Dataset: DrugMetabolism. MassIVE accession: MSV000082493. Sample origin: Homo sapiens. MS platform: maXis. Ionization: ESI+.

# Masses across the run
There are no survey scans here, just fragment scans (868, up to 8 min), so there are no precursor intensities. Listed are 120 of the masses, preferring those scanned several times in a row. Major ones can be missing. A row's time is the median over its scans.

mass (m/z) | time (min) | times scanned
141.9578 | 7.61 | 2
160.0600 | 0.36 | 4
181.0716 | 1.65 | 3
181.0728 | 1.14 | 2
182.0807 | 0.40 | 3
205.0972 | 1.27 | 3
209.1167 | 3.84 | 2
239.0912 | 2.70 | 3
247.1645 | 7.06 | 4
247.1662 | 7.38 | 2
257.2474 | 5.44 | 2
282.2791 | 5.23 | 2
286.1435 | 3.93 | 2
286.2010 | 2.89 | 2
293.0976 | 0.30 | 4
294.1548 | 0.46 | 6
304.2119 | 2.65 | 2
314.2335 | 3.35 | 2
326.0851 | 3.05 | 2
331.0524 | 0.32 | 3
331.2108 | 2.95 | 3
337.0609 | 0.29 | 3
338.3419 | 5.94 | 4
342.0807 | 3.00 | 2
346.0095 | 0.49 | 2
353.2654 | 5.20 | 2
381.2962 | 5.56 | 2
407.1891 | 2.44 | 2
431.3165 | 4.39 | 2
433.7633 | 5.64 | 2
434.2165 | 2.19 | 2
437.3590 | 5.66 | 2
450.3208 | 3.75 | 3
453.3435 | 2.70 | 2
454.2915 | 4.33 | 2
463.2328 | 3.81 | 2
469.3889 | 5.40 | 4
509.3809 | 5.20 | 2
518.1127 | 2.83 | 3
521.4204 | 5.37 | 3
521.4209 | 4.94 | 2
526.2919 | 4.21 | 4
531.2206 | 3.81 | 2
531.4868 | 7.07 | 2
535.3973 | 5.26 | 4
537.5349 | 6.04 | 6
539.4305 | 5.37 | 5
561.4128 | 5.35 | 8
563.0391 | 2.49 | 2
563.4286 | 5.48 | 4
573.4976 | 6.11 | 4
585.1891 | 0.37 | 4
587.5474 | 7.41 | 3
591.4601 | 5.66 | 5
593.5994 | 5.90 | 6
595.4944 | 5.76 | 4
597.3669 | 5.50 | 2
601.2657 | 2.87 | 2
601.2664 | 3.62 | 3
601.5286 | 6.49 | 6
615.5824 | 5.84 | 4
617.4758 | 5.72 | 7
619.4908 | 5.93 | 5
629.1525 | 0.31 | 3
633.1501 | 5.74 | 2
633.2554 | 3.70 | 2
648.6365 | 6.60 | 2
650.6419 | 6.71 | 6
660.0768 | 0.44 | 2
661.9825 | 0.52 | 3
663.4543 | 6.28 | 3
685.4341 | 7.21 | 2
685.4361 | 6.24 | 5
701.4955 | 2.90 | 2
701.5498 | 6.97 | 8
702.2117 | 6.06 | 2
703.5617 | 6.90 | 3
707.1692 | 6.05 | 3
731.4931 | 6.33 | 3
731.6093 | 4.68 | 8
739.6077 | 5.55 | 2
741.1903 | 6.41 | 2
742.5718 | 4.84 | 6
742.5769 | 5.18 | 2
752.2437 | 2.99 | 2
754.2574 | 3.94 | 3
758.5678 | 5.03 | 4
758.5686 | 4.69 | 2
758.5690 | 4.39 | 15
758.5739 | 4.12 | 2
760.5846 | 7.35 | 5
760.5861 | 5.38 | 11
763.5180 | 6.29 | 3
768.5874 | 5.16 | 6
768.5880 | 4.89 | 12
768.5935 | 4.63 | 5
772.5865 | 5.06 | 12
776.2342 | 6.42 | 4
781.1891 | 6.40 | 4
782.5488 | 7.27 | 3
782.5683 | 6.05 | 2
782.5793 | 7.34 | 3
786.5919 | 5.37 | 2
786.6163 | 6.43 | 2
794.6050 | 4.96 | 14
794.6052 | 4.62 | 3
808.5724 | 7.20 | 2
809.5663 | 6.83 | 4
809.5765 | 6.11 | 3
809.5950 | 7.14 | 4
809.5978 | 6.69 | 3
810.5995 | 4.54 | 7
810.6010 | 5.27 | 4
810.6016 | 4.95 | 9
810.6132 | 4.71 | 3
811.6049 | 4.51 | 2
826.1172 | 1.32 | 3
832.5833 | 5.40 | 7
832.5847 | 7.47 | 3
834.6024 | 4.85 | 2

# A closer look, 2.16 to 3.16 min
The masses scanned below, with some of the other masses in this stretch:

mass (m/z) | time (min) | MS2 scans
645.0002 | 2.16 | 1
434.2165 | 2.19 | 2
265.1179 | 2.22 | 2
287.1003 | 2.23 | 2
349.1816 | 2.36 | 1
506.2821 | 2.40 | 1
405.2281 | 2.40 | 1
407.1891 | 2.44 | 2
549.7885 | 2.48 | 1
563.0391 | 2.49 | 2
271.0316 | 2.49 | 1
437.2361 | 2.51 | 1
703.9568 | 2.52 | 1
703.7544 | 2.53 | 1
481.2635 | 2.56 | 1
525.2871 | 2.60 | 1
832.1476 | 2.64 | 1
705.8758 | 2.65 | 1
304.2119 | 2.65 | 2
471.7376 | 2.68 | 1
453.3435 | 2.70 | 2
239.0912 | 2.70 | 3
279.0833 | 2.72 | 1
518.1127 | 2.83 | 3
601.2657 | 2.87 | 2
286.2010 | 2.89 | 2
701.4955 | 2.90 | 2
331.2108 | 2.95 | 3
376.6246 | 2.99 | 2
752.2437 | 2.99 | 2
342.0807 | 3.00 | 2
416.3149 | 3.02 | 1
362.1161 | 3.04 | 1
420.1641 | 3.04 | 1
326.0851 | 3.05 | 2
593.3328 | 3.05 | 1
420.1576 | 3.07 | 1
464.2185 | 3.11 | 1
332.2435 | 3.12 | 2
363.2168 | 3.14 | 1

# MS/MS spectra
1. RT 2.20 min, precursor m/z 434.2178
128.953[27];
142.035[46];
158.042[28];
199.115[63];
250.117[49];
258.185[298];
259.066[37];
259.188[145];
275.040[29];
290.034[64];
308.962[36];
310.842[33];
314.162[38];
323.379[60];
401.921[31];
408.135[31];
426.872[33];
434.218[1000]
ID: [M+H]+ of C23H31NO7; probably dextrorphan O-glucuronide, CN1CCC23CCCCC2C1Cc1ccc(OC2OC(C(=O)O)C(O)C(O)C2O)cc13 or a near isomer.
Peak formulas, by exact mass:
- 142.035 = C2H8NO6+
- 258.185 = C17H24NO+ (loss of C6H8O6)
- 434.218 = C23H32NO7+ (precursor)

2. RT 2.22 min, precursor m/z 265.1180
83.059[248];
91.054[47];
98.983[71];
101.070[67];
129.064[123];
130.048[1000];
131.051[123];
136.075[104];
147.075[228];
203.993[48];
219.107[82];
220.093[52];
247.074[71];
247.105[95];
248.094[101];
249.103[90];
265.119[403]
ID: [M+H]+ of C13H16N2O4. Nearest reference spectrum Phenylacetylglutamine, NC(=O)CCC(NC(=O)Cc1ccccc1)C(=O)O; the fit is partial, so an isomer is as likely. Class: Organic acids and derivatives / Carboxylic acids and derivatives.
Peak formulas, by exact mass:
- 83.059 = C4H7N2+ (loss of C9H10O4)
- 91.054 = C7H7+ (loss of C6H10N2O4)
- 101.070 = C4H9N2O+ (loss of C9H8O3)
- 129.064 = C5H9N2O2+ (loss of C8H8O2)
- 130.048 = C5H8NO3+ (loss of C8H9NO)
- 136.075 = C8H10NO+ (loss of C5H7NO3)
- 147.075 = C5H11N2O3+ (loss of C8H6O)
- 247.105 = C13H15N2O3+ (loss of H2O)
- 265.119 = C13H17N2O4+ (precursor)

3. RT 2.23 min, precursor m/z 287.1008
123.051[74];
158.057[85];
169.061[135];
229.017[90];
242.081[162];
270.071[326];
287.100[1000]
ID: Appears at about the same time as scan 2, and the two masses fit one molecule, C13H16N2O4, as [M+H]+ there and [M+Na]+ here. That would make the ion C13H16N2NaO4+.
Peak formulas, by exact mass:
- 123.051 = C4H8N2NaO+ (loss of C9H8O3)
- 158.057 = C8H9NNaO+ (loss of C5H7NO3)
- 270.071 = C13H13NNaO4+ (loss of NH3)
- 287.100 = C13H16N2NaO4+ (precursor)
Ranked candidates for C13H16N2O4 [M+Na]+:
- Phenylacetylglutamine, NC(=O)CCC(NC(=O)Cc1ccccc1)C(=O)O 37%
- not listed 63%

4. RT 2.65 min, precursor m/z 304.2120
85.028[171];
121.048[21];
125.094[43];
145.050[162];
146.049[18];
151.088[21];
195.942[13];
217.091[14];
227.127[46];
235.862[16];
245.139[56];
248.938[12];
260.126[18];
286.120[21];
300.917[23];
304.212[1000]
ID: Best ion formula, uncertain: C15H30NO5+.
Peak formulas, by exact mass:
- 85.028 = C4H5O2+
- 121.048 = C4H9O4+ (loss of C11H21NO)
- 125.094 = C8H13O+ (loss of C7H17NO4)
- 145.050 = C6H9O4+ (loss of C9H21NO)
- 227.127 = C12H19O4+
- 245.139 = C12H21O5+ (loss of C3H9N)
- 304.212 = C15H30NO5+ (precursor)

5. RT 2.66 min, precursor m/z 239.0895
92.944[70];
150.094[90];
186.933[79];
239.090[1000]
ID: Composition C12H15O5+; not identified further. A better scan would help confirm this.

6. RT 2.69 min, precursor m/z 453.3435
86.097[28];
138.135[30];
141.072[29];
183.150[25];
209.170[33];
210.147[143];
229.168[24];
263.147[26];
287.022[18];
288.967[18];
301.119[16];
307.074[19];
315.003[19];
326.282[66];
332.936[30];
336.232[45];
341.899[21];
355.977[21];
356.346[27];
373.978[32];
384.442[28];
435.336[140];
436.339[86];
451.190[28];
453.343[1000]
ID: Composition C24H45N4O4+; not identified further. A better scan would help confirm this.

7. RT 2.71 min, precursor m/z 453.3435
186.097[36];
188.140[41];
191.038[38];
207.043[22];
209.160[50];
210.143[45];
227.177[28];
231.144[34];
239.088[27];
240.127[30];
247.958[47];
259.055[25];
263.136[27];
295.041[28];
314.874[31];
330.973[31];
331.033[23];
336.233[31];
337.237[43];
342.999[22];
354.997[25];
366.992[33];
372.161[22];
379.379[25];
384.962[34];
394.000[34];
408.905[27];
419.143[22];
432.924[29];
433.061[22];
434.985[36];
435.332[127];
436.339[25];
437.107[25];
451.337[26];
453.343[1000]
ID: Composition C24H45N4O4+; not identified further. A better scan would help confirm this.

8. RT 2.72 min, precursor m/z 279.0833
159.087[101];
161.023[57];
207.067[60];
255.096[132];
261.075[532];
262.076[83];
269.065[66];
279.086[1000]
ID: Ranked ion formulas (unconfirmed): C14H15O6+, score 0.41.

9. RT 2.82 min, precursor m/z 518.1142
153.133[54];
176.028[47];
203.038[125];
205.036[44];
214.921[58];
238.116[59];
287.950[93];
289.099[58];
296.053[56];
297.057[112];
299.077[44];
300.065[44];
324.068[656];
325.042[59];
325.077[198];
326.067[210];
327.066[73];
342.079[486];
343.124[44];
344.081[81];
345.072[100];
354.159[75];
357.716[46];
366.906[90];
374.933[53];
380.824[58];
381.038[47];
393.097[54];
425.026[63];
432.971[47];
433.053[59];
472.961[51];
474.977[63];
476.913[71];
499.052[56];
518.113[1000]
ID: C24H22ClFN3O7+; most likely C24H21ClFN3O7 as [M+H]+. No structure assigned.
Peak formulas, by exact mass:
- 238.116 = C11H16N3O3+
- 342.079 = C18H14ClFN3O+ (loss of C6H8O6)
- 518.113 = C24H22ClFN3O7+ (precursor)
Ranked candidates for C24H21ClFN3O7 [M+H]+:
- 1-hydroxymidazolam beta-glucuronide, O=C(O)C1OC(OCc2ncc3n2-c2ccc(Cl)cc2C(c2ccccc2F)=NC3)C(O)C(O)C1O 38%
- 4-hydroxymidazolam beta-glucuronide, Cc1ncc2n1-c1ccc(Cl)cc1C(c1ccccc1F)=NC2OC1OC(C(=O)O)C(O)C(O)C1O 16%
- O=C(O)C1OC(OCc2cnc3n2-c2ccc(Cl)cc2C(c2ccccc2F)=NC3)C(O)C(O)C1O 9%
- not listed 37%

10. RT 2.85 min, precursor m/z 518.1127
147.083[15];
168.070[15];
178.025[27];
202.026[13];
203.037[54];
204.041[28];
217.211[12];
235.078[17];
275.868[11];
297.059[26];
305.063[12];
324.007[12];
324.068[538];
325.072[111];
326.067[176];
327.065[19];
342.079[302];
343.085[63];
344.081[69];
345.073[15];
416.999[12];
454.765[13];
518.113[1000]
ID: Tentatively 1-hydroxymidazolam beta-glucuronide, O=C(O)C1OC(OCc2ncc3n2-c2ccc(Cl)cc2C(c2ccccc2F)=NC3)C(O)C(O)C1O or a related isomer (C24H21ClFN3O7, [M+H]+). Class: Benzodiazepines.
Peak formulas, by exact mass:
- 297.059 = C17H11ClFN2+
- 342.079 = C18H14ClFN3O+ (loss of C6H8O6)
- 518.113 = C24H22ClFN3O7+ (precursor)

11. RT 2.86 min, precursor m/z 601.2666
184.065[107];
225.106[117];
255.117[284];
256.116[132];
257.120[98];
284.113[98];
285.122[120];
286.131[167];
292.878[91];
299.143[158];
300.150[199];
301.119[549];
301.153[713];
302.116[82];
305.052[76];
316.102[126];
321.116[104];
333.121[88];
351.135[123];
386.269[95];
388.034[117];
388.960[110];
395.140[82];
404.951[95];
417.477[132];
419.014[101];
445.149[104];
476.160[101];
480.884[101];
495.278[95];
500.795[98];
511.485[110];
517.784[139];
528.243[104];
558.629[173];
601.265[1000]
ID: C33H37N4O7+; most likely C33H36N4O7 as [M+H]+. No structure assigned. Class: Tetrapyrroles and derivatives. A better scan would help confirm this.
Peak formulas, by exact mass:
- 225.106 = C7H17N2O6+
- 256.116 = C12H18NO5+
- 284.113 = C13H18NO6+
- 285.122 = C16H17N2O3+
- 286.131 = C19H16N3+
- 299.143 = C22H19O+
- 300.150 = C20H18N3+
- 301.153 = C17H21N2O3+
- 302.116 = C20H16NO2+
- 321.116 = C14H17N4O5+
- 445.149 = C24H21N4O5+ (loss of C9H16O2)
- 495.278 = C31H35N4O2+ (loss of C2H2O5)
- 528.243 = C31H34N3O5+ (loss of C2H3NO2)
- 601.265 = C33H37N4O7+ (precursor)

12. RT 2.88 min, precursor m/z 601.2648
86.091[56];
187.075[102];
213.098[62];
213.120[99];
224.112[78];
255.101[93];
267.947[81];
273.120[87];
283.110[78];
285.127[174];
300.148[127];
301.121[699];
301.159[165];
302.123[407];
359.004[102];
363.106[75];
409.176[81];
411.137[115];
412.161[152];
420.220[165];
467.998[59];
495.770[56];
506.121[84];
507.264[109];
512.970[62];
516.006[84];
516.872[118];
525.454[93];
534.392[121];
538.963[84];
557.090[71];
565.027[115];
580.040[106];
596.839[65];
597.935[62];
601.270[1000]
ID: Best ion formula, uncertain: C33H37N4O7+. A better scan would help confirm this.
Peak formulas, by exact mass:
- 187.075 = C12H11O2+
- 213.120 = C5H17N4O5+
- 224.112 = C8H18NO6+
- 255.101 = C16H15O3+
- 283.110 = C21H15O+
- 285.127 = C21H17O+
- 300.148 = C20H18N3+
- 301.121 = C21H17O2+
- 301.159 = C22H21O+
- 302.123 = C13H20NO7+
- 363.106 = C19H15N4O4+
- 411.137 = C30H19O2+
- 601.270 = C33H37N4O7+ (precursor)

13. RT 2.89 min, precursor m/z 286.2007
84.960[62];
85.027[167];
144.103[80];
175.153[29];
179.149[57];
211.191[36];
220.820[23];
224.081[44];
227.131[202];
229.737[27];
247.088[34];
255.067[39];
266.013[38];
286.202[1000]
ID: Composition C15H28NO4+; not identified further.

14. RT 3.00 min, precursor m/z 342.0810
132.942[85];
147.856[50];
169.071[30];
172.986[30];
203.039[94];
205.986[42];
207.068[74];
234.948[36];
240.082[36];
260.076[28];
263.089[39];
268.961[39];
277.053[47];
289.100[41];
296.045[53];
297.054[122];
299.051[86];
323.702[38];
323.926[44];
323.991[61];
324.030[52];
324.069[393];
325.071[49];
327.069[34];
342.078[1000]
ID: [M+H]+ of C18H13ClFN3O, probably alpha-Hydroxymidazolam, OCc1ncc2n1-c1ccc(Cl)cc1C(c1ccccc1F)=NC2. Class: Benzodiazepines.
Peak formulas, by exact mass:
- 203.039 = C8H9ClFN2O+ (loss of C10H5N)
- 324.069 = C18H12ClFN3+ (loss of H2O)
- 342.078 = C18H14ClFN3O+ (precursor)
Ranked candidates for C18H13ClFN3O [M+H]+:
- alpha-Hydroxymidazolam, OCc1ncc2n1-c1ccc(Cl)cc1C(c1ccccc1F)=NC2 81%
- 4-hydroxymidazolam, Cc1ncc2n1-c1ccc(Cl)cc1C(c1ccccc1F)=NC2O 4%
- not listed 15%

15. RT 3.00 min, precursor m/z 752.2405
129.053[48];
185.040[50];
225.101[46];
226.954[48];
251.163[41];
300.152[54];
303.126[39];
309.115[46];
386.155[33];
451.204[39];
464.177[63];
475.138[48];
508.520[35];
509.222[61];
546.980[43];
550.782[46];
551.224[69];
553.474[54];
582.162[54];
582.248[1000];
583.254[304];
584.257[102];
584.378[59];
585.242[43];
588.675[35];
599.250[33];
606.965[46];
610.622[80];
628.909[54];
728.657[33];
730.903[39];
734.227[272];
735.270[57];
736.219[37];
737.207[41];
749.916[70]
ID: Ranked ion formulas (unconfirmed): C34H42NO18+, score 0.61; C41H38NO13+, score 0.17. If C34H42NO18+: fragment formulas: 734.227 C34H40NO17+, 582.162 C22H32NO17+, 551.224 C31H35O9+, 475.138 C20H27O13+, 464.177 C19H30NO12+, 309.115 C12H21O9+, 251.163 C15H23O3+, 129.053 C6H9O3+. Mass differences fit H2O to 734.227.

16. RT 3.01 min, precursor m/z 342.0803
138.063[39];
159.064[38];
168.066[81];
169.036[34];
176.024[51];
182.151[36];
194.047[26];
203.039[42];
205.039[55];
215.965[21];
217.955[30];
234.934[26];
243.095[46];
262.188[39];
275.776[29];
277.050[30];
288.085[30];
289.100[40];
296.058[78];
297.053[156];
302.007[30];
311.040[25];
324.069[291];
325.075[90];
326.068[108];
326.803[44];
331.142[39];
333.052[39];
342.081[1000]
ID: [M+H]+ of C18H13ClFN3O, probably alpha-Hydroxymidazolam, OCc1ncc2n1-c1ccc(Cl)cc1C(c1ccccc1F)=NC2.

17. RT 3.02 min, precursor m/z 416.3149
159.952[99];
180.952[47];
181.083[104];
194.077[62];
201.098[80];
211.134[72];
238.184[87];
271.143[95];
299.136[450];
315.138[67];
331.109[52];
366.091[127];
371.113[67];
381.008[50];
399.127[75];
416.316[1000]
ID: Best ion formula, uncertain: C26H42NO3+. A better scan would help confirm this.

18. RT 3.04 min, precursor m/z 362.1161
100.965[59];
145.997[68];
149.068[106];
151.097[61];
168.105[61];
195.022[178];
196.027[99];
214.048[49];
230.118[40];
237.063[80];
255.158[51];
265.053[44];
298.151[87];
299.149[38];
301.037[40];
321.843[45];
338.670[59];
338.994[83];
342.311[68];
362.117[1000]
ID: Tentatively Omeprazole sulfone, COc1ccc2nc(S(=O)(=O)Cc3ncc(C)c(OC)c3C)[nH]c2c1 or a related isomer (C17H19N3O4S, [M+H]+).
Peak formulas, by exact mass:
- 214.048 = C12H8NO3+ (loss of C5H12N2OS)
- 237.063 = C14H9N2O2+
- 265.053 = C13H13O4S+ (loss of C4H7N3)
- 298.151 = C17H20N3O2+ (loss of O2S)
- 362.117 = C17H20N3O4S+ (precursor)
Ranked candidates for C17H19N3O4S [M+H]+:
- Omeprazole sulfone, COc1ccc2nc(S(=O)(=O)Cc3ncc(C)c(OC)c3C)[nH]c2c1 43%
- 5-hydroxyomeprazole, COc1ccc2nc([S+]([O-])Cc3ncc(CO)c(OC)c3C)[nH]c2c1 8%
- not listed 49%

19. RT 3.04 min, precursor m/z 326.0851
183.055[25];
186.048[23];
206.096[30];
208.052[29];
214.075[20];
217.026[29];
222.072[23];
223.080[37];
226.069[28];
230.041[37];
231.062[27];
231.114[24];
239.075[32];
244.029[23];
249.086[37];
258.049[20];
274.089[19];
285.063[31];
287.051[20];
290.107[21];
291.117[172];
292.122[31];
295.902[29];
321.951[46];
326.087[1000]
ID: [M+H]+ of C18H13ClFN3, probably Midazolam, Cc1ncc2n1-c1ccc(Cl)cc1C(c1ccccc1F)=NC2. Class: Benzodiazepines.
Peak formulas, by exact mass:
- 206.096 = C15H12N+ (loss of C3H2ClFN2)
- 214.075 = C12H9FN3+ (loss of C6H5Cl)
- 222.072 = C15H9FN+ (loss of C3H5ClN2)
- 231.062 = C17H8F+ (loss of CH6ClN3)
- 244.029 = C14H8ClFN+ (loss of C4H6N2)
- 258.049 = C15H10ClFN+ (loss of C3H4N2)
- 290.107 = C18H13FN3+ (loss of HCl)
- 326.087 = C18H14ClFN3+ (precursor)
Ranked candidates for C18H13ClFN3 [M+H]+:
- Midazolam, Cc1ncc2n1-c1ccc(Cl)cc1C(c1ccccc1F)=NC2 87%
- not listed 13%

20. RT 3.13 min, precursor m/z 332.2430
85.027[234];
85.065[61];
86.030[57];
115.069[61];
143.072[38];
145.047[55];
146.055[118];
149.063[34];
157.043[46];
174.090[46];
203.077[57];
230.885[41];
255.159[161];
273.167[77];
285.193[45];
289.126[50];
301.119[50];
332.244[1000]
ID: Best ion formula, uncertain: C17H34NO5+. Another ion of the same compound would help confirm this.
Peak formulas, by exact mass:
- 85.027 = C4H5O2+
- 85.065 = C5H9O+
- 174.090 = C11H12NO+
- 255.159 = C14H23O4+
- 273.167 = C14H25O5+ (loss of C3H9N)
- 332.244 = C17H34NO5+ (precursor)

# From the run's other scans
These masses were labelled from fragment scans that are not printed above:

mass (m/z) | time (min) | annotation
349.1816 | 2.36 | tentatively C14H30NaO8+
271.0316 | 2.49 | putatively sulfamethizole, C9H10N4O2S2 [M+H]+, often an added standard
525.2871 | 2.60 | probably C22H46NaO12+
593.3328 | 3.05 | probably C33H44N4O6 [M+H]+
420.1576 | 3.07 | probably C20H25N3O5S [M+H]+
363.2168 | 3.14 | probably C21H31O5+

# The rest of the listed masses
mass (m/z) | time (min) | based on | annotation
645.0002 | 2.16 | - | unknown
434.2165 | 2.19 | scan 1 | likely dextrorphan O-glucuronide or an isomer, C23H31NO7 [M+H]+
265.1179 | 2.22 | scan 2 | tentatively Phenylacetylglutamine or an isomer, C13H16N2O4 [M+H]+
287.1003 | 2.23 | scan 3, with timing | probably [M+Na]+ of the molecule that gives 265.1179 (tentatively Phenylacetylglutamine or an isomer)
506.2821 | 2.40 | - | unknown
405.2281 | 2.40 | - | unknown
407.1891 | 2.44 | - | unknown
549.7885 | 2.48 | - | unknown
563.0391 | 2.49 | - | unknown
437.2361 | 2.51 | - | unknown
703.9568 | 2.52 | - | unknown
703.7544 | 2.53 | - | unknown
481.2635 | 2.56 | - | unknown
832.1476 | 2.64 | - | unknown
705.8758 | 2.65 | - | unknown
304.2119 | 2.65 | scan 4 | tentatively C15H30NO5+
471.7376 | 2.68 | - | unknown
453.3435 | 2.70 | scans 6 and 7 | probably C24H45N4O4+
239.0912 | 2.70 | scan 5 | probably C12H15O5+
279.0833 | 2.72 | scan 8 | unknown
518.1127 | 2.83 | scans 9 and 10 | tentatively 1-hydroxymidazolam beta-glucuronide or an isomer, C24H21ClFN3O7 [M+H]+
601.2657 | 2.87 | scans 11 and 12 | probably C33H36N4O7 [M+H]+
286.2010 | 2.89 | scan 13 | probably C15H28NO4+
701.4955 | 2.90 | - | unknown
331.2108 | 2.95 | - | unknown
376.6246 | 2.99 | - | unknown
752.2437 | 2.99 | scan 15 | unknown
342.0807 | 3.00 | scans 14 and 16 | likely alpha-Hydroxymidazolam, C18H13ClFN3O [M+H]+
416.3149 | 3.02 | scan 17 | tentatively C26H42NO3+
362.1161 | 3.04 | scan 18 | tentatively Omeprazole sulfone or an isomer, C17H19N3O4S [M+H]+
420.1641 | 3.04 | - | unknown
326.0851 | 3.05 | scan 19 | likely Midazolam, C18H13ClFN3 [M+H]+
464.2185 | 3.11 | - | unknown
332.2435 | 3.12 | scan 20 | tentatively C17H34NO5+

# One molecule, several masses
- At 2.22 min, 2 masses probably come from one molecule, tentatively Phenylacetylglutamine or an isomer (C13H16N2O4): 265.1179 [M+H]+ and 287.1003 [M+Na]+.